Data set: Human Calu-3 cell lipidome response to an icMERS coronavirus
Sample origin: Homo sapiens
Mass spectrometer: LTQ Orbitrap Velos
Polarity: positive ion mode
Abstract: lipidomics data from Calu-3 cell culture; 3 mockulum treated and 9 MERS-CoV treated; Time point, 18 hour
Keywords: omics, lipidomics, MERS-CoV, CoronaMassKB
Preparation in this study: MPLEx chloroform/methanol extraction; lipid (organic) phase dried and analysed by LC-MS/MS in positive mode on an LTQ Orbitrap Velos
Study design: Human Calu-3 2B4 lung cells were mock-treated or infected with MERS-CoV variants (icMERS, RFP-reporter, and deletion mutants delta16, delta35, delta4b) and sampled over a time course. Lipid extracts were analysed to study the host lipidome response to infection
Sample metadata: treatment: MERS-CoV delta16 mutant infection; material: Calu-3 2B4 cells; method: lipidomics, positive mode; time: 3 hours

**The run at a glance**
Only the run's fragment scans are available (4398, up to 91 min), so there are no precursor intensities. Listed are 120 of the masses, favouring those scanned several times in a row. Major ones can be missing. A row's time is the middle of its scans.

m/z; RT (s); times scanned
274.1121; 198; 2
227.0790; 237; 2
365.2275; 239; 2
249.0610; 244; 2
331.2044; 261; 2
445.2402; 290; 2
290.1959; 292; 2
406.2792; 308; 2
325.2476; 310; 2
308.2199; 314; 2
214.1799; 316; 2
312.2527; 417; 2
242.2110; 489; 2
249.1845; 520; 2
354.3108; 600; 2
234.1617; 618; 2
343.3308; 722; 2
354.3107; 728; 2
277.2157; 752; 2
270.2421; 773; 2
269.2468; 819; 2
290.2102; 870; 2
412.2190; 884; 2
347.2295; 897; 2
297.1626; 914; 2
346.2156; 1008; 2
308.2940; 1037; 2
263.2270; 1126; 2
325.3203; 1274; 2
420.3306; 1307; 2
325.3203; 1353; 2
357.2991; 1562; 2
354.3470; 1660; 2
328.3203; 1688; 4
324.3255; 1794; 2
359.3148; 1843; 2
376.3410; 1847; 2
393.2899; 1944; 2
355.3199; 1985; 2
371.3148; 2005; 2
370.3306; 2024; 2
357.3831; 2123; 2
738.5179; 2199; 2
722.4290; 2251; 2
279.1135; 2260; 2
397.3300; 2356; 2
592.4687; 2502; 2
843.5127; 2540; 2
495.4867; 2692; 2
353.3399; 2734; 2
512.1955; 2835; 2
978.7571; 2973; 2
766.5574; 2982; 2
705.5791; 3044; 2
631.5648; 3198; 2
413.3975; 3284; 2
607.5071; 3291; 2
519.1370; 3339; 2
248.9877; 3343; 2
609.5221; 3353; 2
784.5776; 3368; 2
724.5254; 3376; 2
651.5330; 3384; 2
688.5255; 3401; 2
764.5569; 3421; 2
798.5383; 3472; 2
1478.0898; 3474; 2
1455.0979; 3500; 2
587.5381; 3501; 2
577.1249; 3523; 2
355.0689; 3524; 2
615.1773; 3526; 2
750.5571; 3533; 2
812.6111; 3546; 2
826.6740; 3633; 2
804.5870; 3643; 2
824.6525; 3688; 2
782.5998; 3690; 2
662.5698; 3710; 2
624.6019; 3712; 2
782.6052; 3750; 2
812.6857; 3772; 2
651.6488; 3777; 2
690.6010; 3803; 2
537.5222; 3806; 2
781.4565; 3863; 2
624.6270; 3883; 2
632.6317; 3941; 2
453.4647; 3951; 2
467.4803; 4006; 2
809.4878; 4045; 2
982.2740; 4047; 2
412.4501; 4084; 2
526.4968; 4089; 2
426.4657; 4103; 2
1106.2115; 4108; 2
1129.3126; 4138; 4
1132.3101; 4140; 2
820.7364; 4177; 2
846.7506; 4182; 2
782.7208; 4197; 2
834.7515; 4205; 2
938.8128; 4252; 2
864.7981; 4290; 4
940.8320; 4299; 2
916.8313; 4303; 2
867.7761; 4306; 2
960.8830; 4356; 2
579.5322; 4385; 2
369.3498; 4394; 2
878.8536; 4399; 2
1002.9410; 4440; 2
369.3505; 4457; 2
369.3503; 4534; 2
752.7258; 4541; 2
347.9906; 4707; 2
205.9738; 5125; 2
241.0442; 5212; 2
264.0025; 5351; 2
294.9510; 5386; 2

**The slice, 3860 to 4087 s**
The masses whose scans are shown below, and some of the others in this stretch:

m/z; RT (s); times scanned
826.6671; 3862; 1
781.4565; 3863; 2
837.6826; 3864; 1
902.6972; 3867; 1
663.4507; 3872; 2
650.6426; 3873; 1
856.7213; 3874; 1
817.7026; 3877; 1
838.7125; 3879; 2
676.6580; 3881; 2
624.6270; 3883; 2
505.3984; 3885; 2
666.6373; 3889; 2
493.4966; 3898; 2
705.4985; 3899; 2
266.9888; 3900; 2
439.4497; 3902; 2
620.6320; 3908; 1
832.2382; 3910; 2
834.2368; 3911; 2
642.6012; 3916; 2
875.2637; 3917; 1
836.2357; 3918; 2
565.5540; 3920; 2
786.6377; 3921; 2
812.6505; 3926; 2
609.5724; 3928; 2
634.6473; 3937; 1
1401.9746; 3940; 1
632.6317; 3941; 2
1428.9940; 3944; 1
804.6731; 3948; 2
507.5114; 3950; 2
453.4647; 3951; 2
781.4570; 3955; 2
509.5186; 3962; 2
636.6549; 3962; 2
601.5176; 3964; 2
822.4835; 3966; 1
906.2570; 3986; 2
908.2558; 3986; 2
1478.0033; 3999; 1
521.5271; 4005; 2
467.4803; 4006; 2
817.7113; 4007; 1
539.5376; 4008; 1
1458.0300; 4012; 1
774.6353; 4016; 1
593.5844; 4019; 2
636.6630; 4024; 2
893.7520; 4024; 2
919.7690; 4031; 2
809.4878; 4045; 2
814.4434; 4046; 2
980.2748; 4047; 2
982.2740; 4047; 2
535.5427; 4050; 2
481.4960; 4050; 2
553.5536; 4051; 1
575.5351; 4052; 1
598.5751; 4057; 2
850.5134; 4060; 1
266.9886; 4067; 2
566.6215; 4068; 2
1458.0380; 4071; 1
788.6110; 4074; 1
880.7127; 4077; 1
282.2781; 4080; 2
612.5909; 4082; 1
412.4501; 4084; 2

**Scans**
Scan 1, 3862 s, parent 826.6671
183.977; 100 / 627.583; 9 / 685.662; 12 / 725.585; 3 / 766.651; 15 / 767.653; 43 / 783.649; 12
Ion formula probably C48H93NO7P+. This ion alone may not settle the call. (p = 0.54).
Annotated peaks: 685.662: C43H90O3P+ loss of C5H3NO4

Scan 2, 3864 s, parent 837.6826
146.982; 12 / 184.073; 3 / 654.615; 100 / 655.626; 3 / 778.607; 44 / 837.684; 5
Probably SM 42:1;O2, C47H95N2O6P, as [M+Na]+. (p = 0.83).
Annotated peaks: 146.982: C2H5NaO4P+; 778.607: C44H86NNaO6P+ loss of C3H9N; 837.684: C47H95N2NaO6P+ (precursor)

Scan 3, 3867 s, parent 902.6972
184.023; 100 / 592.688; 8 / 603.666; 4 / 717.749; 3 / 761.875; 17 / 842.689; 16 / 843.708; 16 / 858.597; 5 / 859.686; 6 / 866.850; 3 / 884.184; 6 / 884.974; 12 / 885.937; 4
Ion formula C52H98NNaO7P+; adduct and structure open. This ion alone may not settle the call.

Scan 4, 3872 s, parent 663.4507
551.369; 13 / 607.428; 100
[M+H]+ of C42H63O4P, probably Tris(2,4-di-tert-butylphenyl)phosphate, CC(C)(C)c1ccc(OP(=O)(Oc2ccc(C(C)(C)C)cc2C(C)(C)C)Oc2ccc(C(C)(C)C)cc2C(C)(C)C)c(C(C)(C)C)c1. This scan alone may not settle the call. (p = 0.74).
Annotated peaks: 607.428: C39H60O3P+ loss of C3H4O
Ranked candidates for C42H63O4P [M+H]+: Tris(2,4-di-tert-butylphenyl)phosphate, CC(C)(C)c1ccc(OP(=O)(Oc2ccc(C(C)(C)C)cc2C(C)(C)C)Oc2ccc(C(C)(C)C)cc2C(C)(C)C)c(C(C)(C)C)c1: 0.74; tris(3,5-ditert-butylphenyl) phosphate, CC(C)(C)c1cc(OP(=O)(Oc2cc(C(C)(C)C)cc(C(C)(C)C)c2)Oc2cc(C(C)(C)C)cc(C(C)(C)C)c2)cc(C(C)(C)C)c1: 0.04; not listed: 0.22

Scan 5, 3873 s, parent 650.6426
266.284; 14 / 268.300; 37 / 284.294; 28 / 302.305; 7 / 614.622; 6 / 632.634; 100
Tentatively the lipid Cer 42:1;O2 (C42H83NO3, [M+H]+). (p = 0.67).
Annotated peaks: 266.284: C18H36N+; 268.300: C18H38N+; 284.294: C18H38NO+; 302.305: C18H40NO2+; 614.622: C42H80NO+ loss of 2 H2O; 632.634: C42H82NO2+ loss of H2O

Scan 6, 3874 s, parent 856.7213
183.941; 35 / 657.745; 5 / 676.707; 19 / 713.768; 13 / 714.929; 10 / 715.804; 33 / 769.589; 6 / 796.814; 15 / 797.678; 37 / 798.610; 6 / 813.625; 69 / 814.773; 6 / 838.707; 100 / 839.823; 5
Ion formula probably C50H98NO9+.

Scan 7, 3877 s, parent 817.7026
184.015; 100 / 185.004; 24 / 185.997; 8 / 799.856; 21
Ion formula probably C47H96N2O6P+. What was isolated is the M+2 isotope of that ion. (p = 0.55)

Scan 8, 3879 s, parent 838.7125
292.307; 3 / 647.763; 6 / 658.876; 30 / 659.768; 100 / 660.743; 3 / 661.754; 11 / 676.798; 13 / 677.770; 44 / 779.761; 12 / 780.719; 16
Ion formula C50H96NO8+; adduct and structure open. This scan alone may not settle the call. Much of the strong signal is not assigned to this ion.

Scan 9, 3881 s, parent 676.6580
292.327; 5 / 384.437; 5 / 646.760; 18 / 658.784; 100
Likely inorganic or metal-containing ion. (p = 0.80)

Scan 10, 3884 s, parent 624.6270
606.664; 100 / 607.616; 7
Ion formula probably C40H82NO3+. Much of the strong signal is not assigned to this ion.

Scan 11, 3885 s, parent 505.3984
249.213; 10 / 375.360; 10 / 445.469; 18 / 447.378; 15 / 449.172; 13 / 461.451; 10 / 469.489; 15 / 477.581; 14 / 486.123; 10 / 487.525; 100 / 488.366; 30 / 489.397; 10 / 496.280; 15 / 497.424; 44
Ion formula probably C30H53N2O4+. This scan alone may not settle the call.

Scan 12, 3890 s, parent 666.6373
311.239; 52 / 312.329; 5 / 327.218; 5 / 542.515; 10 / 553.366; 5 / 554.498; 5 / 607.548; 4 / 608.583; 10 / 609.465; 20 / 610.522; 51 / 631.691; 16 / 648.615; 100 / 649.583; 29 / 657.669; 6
Ion formula probably C42H84NO4+. This scan alone may not settle the call. Much of the strong signal is not assigned to this ion.

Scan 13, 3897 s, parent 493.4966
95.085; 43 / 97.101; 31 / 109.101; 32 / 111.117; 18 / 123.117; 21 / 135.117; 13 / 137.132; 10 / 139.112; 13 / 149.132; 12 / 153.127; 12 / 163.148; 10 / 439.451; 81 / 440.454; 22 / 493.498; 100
Ion formula probably C33H65O2+. This scan alone may not settle the call. (p = 0.68).
Annotated peaks: 95.085: C7H11+; 97.101: C7H13+; 109.101: C8H13+; 111.117: C8H15+; 123.117: C9H15+; 135.117: C10H15+; 137.132: C10H17+; 139.112: C9H15O+; 149.132: C11H17+; 153.127: C10H17O+; 163.148: C12H19+; 439.451: C29H59O2+ loss of C4H6; 493.498: C33H65O2+ (precursor)

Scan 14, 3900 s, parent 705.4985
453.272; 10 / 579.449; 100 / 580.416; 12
Ion formula probably C45H70O4P+. This scan alone may not settle the call.

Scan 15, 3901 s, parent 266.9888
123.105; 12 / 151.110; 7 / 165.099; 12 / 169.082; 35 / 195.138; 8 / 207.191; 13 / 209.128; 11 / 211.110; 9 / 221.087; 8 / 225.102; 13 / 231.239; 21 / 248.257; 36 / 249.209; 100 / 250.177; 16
Likely inorganic or metal-containing ion. This scan alone may not settle the call. (p = 0.78)

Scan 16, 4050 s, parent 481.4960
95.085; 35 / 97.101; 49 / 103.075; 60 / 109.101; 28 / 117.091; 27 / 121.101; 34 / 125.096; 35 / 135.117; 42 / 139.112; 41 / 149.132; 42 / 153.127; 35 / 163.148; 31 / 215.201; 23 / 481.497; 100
[M+H]+ of C32H64O2; a weak lead is Methyl hentriacontanoate, CCCCCCCCCCCCCCCCCCCCCCCCCCCCCCC(=O)OC or something close to it. (p = 0.51).
Annotated peaks: 95.085: C7H11+; 97.101: C7H13+; 103.075: C5H11O2+; 109.101: C8H13+; 117.091: C6H13O2+; 121.101: C9H13+; 125.096: C8H13O+; 135.117: C10H15+; 139.112: C9H15O+; 149.132: C11H17+; 153.127: C10H17O+; 163.148: C12H19+; 215.201: C13H27O2+; 481.497: C32H65O2+ (precursor)
Ranked candidates for C32H64O2 [M+H]+: Methyl hentriacontanoate, CCCCCCCCCCCCCCCCCCCCCCCCCCCCCCC(=O)OC: 0.21; ethyl triacontanoate, CCCCCCCCCCCCCCCCCCCCCCCCCCCCCC(=O)OCC: 0.05; hexyl hexacosanoate, CCCCCCCCCCCCCCCCCCCCCCCCCC(=O)OCCCCCC: 0.04; not listed: 0.70

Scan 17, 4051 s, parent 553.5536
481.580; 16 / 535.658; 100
Likely inorganic or metal-containing ion. (p = 0.80)

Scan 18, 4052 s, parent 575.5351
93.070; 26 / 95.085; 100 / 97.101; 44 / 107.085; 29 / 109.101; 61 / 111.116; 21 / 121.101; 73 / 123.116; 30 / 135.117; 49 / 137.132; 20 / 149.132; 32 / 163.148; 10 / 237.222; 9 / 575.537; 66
Ion formula probably C36H72NaO3+. This ion alone may not settle the call. (p = 0.66).
Annotated peaks: 93.070: C7H9+; 95.085: C7H11+; 97.101: C7H13+; 107.085: C8H11+; 109.101: C8H13+; 111.116: C8H15+; 121.101: C9H13+; 123.116: C9H15+; 135.117: C10H15+; 137.132: C10H17+; 149.132: C11H17+; 163.148: C12H19+; 237.222: C16H29O+; 575.537: C36H72NaO3+ (precursor)

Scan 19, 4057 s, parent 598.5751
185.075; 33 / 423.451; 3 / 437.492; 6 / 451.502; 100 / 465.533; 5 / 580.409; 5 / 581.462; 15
Ion formula probably C37H76NO4+. This scan alone may not settle the call. Much of the strong signal is not assigned to this ion.

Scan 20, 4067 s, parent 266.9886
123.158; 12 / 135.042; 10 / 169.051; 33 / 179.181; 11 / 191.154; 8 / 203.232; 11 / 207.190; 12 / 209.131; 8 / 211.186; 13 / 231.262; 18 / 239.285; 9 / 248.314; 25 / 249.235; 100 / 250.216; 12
Likely inorganic or metal-containing ion. This scan alone may not settle the call. (p = 0.78)

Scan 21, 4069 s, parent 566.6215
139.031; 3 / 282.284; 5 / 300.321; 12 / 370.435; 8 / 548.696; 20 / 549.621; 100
Ion formula probably C38H80NO+. This scan alone may not settle the call. (p = 0.75)

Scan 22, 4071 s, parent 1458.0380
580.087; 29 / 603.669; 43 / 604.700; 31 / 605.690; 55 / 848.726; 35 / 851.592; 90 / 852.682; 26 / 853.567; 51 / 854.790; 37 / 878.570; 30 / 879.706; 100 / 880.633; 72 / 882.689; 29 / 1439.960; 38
Ion formula probably C81H151O17P2+. This ion alone may not settle the call. Much of the strong signal is not assigned to this ion.

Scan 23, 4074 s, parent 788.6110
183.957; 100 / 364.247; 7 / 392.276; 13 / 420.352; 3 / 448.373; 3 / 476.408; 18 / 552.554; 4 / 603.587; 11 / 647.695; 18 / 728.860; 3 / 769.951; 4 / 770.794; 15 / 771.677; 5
Ion formula probably C44H87NO8P+. This scan alone may not settle the call.

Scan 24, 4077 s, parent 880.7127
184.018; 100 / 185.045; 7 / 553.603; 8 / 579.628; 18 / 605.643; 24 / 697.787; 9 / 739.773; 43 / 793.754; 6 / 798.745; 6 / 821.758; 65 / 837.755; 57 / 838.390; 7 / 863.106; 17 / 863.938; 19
Ion formula probably C52H99NO7P+. Much of the strong signal is not assigned to this ion.

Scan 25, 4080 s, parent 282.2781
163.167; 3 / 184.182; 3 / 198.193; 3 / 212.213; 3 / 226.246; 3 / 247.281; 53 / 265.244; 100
Ion formula C18H36NO+; adduct and structure open. This scan alone may not settle the call. Much of the strong signal is not assigned to this ion.

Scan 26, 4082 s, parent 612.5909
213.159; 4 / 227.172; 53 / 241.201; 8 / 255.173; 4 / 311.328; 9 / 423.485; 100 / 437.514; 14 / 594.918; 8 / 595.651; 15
Ion formula probably C38H78NO4+. Much of the strong signal is not assigned to this ion.

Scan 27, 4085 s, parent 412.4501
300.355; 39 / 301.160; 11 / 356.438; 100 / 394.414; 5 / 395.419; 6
Ion formula C27H58NO+; adduct and structure open. This scan alone may not settle the call.

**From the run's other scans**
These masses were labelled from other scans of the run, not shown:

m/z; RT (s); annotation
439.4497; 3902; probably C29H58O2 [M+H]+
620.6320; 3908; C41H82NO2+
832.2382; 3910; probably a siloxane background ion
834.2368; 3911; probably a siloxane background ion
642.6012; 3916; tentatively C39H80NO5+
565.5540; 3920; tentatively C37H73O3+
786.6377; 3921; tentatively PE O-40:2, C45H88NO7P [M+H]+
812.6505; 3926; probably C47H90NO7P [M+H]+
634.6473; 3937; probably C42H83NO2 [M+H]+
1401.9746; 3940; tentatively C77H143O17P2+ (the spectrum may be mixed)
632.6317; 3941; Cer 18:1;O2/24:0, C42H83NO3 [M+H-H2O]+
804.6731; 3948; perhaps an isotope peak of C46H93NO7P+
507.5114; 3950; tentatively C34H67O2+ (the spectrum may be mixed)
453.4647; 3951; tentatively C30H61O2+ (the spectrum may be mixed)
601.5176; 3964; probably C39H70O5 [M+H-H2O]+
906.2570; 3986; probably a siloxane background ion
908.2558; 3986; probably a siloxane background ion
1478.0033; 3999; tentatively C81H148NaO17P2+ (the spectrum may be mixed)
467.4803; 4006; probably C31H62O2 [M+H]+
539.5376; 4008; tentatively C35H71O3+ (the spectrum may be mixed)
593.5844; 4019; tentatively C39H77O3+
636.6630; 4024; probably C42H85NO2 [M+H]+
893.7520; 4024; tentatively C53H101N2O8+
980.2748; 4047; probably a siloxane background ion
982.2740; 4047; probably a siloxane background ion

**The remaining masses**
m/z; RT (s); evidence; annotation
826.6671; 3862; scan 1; tentatively C48H93NO7P+
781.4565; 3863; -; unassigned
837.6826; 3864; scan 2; likely SM 42:1;O2, C47H95N2O6P [M+Na]+
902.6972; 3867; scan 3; probably C52H98NNaO7P+
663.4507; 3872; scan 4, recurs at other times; likely Tris(2,4-di-tert-butylphenyl)phosphate, C42H63O4P [M+H]+, usually a lab contaminant (perhaps background, or a peak's tail)
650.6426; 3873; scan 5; tentatively Cer 42:1;O2, C42H83NO3 [M+H]+
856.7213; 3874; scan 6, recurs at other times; tentatively C50H98NO9+ (perhaps background, or a peak's tail)
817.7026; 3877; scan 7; perhaps an isotope peak of C47H96N2O6P+
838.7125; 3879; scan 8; probably C50H96NO8+ (the spectrum may be mixed)
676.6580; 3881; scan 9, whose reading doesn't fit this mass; unassigned
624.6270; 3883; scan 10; tentatively C40H82NO3+ (the spectrum may be mixed)
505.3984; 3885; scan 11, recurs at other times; tentatively C30H53N2O4+ (perhaps background, or a peak's tail)
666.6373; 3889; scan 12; tentatively C42H84NO4+ (the spectrum may be mixed)
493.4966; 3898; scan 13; tentatively C33H65O2+
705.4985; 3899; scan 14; tentatively C45H70O4P+
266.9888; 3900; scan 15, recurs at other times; probably an inorganic or metal-containing ion (perhaps background, or a peak's tail)
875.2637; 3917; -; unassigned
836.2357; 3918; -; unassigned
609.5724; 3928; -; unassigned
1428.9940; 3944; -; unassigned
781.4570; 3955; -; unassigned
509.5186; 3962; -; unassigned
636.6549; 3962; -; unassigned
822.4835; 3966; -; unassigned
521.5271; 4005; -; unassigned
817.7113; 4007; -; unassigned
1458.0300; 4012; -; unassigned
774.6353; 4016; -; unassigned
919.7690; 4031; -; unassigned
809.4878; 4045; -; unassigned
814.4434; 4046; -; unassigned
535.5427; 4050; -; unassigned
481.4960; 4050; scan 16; tentatively Methyl hentriacontanoate or an isomer, C32H64O2 [M+H]+
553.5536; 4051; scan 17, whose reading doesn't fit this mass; unassigned
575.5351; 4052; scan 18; tentatively C36H72NaO3+
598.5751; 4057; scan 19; tentatively C37H76NO4+ (the spectrum may be mixed)
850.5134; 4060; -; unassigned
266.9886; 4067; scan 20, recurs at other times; probably an inorganic or metal-containing ion (perhaps background, or a peak's tail)
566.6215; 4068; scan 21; tentatively C38H80NO+
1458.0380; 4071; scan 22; tentatively C81H151O17P2+ (the spectrum may be mixed)
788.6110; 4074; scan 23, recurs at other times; tentatively C44H87NO8P+ (perhaps background, or a peak's tail)
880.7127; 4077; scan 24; tentatively C52H99NO7P+ (the spectrum may be mixed)
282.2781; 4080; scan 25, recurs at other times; probably C18H36NO+ (the spectrum may be mixed) (perhaps background, or a peak's tail)
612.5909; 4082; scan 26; tentatively C38H78NO4+ (the spectrum may be mixed)
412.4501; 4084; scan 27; probably C27H58NO+